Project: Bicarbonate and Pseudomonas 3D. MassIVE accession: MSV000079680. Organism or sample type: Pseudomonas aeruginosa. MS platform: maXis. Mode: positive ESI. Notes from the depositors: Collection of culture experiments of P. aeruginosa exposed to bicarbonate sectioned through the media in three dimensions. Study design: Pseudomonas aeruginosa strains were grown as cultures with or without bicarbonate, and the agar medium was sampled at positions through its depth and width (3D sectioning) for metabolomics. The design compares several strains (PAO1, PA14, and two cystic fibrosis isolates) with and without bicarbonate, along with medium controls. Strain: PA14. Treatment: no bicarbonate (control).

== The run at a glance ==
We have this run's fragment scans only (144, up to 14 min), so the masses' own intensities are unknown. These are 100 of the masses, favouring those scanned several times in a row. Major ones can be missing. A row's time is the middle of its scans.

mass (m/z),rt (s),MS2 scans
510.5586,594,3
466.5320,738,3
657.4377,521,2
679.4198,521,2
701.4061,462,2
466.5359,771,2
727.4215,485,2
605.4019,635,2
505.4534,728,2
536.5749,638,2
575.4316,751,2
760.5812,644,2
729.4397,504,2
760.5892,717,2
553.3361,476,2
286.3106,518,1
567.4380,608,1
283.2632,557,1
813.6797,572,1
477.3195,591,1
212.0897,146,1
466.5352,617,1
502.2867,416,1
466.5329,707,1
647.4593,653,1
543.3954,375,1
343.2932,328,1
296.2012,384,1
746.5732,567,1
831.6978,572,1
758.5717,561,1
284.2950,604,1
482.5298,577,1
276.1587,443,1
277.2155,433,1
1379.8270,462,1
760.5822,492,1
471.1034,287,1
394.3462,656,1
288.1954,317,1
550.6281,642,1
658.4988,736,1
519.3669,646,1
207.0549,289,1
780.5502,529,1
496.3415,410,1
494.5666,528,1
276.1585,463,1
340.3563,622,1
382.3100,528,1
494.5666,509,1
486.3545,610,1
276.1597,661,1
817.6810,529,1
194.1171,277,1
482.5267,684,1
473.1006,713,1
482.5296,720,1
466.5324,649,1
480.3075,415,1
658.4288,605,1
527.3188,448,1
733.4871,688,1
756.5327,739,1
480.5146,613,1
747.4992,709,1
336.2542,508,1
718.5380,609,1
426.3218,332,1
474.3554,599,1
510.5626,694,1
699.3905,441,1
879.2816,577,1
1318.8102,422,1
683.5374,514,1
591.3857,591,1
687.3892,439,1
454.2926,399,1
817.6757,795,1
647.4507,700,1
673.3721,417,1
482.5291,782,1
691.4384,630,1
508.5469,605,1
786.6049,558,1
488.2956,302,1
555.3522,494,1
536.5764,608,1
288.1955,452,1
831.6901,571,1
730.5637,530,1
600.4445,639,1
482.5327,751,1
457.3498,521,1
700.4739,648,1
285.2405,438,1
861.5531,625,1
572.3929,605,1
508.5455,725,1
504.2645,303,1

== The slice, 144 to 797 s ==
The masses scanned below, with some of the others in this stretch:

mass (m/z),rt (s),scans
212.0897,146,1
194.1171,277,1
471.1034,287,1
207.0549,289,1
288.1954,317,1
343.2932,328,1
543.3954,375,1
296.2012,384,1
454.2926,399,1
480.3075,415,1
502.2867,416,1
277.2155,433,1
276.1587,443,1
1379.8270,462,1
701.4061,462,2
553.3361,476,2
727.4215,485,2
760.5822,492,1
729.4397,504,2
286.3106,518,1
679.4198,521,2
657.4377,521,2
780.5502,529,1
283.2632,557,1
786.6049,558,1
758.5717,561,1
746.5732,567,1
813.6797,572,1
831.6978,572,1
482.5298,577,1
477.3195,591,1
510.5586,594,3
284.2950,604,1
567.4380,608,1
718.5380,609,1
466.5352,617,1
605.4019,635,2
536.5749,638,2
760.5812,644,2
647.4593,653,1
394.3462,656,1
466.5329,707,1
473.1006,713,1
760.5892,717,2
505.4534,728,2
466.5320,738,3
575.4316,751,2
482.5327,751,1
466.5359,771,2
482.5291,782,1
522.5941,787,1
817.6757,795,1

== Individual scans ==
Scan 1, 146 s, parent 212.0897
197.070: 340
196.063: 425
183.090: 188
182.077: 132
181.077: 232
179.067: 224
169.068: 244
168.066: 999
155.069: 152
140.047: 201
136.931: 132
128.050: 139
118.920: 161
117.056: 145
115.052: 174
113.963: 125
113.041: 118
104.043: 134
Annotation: Unknown.

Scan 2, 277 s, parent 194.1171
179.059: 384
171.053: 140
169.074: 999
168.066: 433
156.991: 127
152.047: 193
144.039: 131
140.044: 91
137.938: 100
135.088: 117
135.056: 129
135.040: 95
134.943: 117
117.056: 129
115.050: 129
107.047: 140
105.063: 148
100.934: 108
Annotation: Ion formula probably C11H16NO2+. The call may need more than this one scan. Much of the strong signal is not assigned to this ion.

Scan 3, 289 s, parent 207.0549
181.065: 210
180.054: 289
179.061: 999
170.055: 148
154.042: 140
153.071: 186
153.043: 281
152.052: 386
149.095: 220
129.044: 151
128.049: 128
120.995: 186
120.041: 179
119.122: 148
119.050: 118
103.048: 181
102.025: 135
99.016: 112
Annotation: Ion formula probably C13H7N2O+. Much of the strong signal is not assigned to this ion.

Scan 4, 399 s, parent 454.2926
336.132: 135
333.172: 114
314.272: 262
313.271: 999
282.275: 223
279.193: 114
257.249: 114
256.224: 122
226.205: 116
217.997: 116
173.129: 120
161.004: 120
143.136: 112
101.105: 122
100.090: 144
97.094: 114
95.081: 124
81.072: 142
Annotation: Level 3: LPE 16:0 | C21H44NO7P | [M+H]+.
Peaks: m/z 313.271 C19H37O3+

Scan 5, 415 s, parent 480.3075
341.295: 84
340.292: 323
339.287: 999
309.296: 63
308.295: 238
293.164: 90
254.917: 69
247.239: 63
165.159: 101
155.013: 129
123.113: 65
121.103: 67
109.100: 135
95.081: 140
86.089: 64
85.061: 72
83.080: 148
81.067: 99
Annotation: Level 3: LPE 18:1 | C23H46NO7P | [M+H]+.
Peaks: m/z 339.287 C21H39O3+ | m/z 308.295 C20H38NO+ | m/z 109.100 C8H13+

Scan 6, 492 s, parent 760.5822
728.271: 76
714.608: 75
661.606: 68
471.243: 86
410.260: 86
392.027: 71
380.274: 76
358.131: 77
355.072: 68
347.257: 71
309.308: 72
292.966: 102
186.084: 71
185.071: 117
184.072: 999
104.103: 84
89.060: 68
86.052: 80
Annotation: Level 3: PC 34:1 | C42H82NO8P | [M+H]+. Sum composition; the individual chains are not resolved.
Peaks: m/z 347.257 C22H35O3+ | m/z 184.072 C5H15NO4P+

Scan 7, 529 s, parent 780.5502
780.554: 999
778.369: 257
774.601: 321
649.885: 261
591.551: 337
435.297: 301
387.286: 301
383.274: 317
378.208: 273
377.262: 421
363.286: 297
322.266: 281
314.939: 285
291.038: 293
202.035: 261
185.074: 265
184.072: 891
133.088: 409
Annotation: [M+H]+ of PC 36:5, C44H78NO8P (rule-based lipid annotation). Only the total of carbons and double bonds is known.
Peaks: m/z 780.554 C44H79NO8P+ (precursor) | m/z 591.551 C42H71O+ | m/z 387.286 C25H39O3+ | m/z 383.274 C29H35+ | m/z 378.208 C24H28NO3+ | m/z 363.286 C23H39O3+ | m/z 184.072 C5H15NO4P+

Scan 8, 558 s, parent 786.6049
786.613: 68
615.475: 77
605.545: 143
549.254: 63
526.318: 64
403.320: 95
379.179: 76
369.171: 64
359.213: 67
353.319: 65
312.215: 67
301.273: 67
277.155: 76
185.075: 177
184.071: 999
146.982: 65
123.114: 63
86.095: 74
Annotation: Ion formula probably C44H85NO8P+. Class: Glycerophospholipids.
Peaks: m/z 615.475 C35H68O6P+ | m/z 403.320 C26H43O3+ | m/z 353.319 C26H41+ | m/z 312.215 C17H30NO4+ | m/z 301.273 C18H37O3+ | m/z 277.155 C13H26O4P+ | m/z 86.095 C5H12N+

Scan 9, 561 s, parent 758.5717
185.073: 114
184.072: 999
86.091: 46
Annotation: PC 34:2, C42H80NO8P, [M+H]+; phosphatidylcholine by its class-specific fragments. Sum composition; the individual chains are not resolved.
Peaks: m/z 184.072 C5H15NO4P+

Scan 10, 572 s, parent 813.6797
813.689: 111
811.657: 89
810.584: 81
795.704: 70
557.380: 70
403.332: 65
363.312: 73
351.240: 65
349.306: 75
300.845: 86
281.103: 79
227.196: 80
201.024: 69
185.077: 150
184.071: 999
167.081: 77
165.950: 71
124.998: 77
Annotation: Level 3: SM 42:2;O2 | C47H93N2O6P | [M+H]+.
Peaks: m/z 813.689 C47H94N2O6P+ (precursor) | m/z 167.081 C8H11N2O2+ | m/z 124.998 C4HN2O3+

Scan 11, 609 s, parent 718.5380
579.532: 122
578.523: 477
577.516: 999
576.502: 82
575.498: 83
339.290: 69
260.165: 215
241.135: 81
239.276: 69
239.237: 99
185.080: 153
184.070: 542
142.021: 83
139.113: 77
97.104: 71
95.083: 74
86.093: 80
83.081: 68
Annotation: Composition C39H77NO8P+; not identified further. Class: Glycerophospholipids.
Peaks: m/z 579.532 C37H71O4+ | m/z 577.516 C37H69O4+ | m/z 339.290 C21H39O3+ | m/z 260.165 C16H22NO2+ | m/z 239.237 C16H31O+ | m/z 185.080 C9H13O4+ | m/z 139.113 C9H15O+

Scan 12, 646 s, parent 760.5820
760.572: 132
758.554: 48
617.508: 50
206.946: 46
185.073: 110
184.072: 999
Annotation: phosphatidylcholine; PC 34:1; C42H82NO8P; [M+H]+. Sum composition; the individual chains are not resolved.
Peaks: m/z 617.508 C39H70O3P+ | m/z 184.072 C5H15NO4P+

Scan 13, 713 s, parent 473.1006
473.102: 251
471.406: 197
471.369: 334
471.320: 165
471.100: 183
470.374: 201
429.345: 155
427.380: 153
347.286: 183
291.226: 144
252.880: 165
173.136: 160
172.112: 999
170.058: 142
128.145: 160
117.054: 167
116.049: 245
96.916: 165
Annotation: Fragments with one fitting formula: 172.112 C12H14N+, 117.054 C5H9O3+, 116.049 C8H6N+.

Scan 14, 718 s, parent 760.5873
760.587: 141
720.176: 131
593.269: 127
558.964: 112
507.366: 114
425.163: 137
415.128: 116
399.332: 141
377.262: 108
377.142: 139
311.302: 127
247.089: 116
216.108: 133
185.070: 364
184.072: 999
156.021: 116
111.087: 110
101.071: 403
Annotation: [M+H]+ of PC 34:1, C42H82NO8P (rule-based lipid annotation).
Peaks: m/z 760.587 C42H83NO8P+ (precursor) | m/z 184.072 C5H15NO4P+

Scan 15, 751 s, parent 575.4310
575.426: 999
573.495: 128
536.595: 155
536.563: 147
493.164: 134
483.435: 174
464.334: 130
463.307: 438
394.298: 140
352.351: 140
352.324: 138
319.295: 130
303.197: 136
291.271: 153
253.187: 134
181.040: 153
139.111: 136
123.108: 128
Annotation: Ion formula probably C33H60NaO6+. This scan alone may not settle the call. Much of the strong signal is not assigned to this ion.

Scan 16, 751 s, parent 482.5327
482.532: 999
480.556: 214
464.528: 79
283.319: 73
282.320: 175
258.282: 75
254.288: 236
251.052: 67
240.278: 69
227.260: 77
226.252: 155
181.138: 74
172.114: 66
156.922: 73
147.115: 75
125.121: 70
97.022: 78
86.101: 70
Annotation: Composition C32H68NO+; not identified further. This scan alone may not settle the call.

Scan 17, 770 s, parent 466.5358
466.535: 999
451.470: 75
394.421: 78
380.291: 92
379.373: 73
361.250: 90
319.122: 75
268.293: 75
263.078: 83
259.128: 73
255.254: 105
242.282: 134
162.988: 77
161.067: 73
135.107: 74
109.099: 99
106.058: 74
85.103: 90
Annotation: Ion formula probably C32H68N+.

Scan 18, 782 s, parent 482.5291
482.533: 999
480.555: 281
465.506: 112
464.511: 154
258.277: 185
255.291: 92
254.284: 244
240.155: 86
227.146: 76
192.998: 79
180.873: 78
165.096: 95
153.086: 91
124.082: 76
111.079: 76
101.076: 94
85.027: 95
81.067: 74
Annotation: Composition C32H68NO+; not identified further. This scan alone may not settle the call.

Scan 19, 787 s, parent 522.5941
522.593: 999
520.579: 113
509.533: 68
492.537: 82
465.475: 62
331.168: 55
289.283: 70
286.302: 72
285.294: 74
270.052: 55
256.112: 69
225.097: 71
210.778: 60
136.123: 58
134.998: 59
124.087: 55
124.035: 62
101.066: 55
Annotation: Ion formula probably C36H76N+. This scan alone may not settle the call.

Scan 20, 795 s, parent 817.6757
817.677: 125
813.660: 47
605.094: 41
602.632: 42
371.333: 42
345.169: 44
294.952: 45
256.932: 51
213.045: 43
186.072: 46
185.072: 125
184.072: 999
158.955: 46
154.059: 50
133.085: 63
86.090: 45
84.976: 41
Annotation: A weak lead: PC O-38:2, C46H90NO7P, [M+NH4]+. This scan alone may not settle the call.
Peaks: m/z 817.677 C46H94N2O7P+ (precursor) | m/z 371.333 C26H43O+ | m/z 184.072 C5H15NO4P+

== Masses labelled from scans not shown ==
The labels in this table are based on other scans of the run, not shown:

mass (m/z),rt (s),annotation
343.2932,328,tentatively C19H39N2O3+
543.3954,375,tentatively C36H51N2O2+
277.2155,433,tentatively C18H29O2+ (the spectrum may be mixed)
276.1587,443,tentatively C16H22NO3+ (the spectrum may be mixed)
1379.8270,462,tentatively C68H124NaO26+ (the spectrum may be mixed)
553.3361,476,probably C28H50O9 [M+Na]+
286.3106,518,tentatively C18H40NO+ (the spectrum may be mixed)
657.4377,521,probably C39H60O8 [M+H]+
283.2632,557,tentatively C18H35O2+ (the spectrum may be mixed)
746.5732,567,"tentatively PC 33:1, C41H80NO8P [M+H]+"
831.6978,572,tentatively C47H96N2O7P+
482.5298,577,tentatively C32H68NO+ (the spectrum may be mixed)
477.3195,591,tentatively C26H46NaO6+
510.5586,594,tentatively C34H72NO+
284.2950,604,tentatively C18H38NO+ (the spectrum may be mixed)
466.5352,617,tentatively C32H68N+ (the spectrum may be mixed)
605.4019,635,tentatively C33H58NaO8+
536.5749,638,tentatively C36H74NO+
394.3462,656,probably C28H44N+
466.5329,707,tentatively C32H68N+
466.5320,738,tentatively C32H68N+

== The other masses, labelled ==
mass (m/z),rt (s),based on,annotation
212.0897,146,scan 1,unassigned
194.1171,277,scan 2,tentatively C11H16NO2+ (the spectrum may be mixed)
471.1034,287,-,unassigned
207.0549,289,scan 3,tentatively C13H7N2O+ (the spectrum may be mixed)
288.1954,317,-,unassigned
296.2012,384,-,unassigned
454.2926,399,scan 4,"LPE 16:0, C21H44NO7P [M+H]+"
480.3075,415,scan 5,"LPE 18:1, C23H46NO7P [M+H]+"
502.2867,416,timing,probably [M+Na]+ of the molecule that gives 480.3075 (LPE 18:1)
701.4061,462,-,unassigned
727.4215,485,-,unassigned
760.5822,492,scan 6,"PC 34:1, C42H82NO8P [M+H]+"
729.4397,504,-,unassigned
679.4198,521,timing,probably [M+Na]+ of the molecule that gives 657.4377 (C39H60O8)
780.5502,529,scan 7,"PC 36:5, C44H78NO8P [M+H]+"
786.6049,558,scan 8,tentatively C44H85NO8P+
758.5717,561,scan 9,"PC 34:2, C42H80NO8P [M+H]+"
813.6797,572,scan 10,"SM 42:2;O2, C47H93N2O6P [M+H]+"
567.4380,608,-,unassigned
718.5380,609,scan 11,C39H77NO8P+
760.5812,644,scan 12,"PC 34:1, C42H82NO8P [M+H]+"
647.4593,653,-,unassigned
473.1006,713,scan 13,unassigned
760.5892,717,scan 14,"PC 34:1, C42H82NO8P [M+H]+"
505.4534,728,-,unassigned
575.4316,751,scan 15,tentatively C33H60NaO6+ (the spectrum may be mixed)
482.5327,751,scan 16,probably C32H68NO+
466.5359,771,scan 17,tentatively C32H68N+
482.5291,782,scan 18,probably C32H68NO+
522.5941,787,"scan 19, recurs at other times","tentatively C36H76N+ (perhaps background, or a peak's tail)"
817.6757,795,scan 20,"tentatively PC O-38:2, C46H90NO7P [M+NH4]+"

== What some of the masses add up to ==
- At 415 s, 2 masses probably come from one molecule, LPE 18:1 (C23H46NO7P): 480.3075 [M+H]+ and 502.2867 [M+Na]+.
- At 521 s, 2 masses probably come from one molecule, C39H60O8: 657.4377 [M+H]+ and 679.4198 [M+Na]+.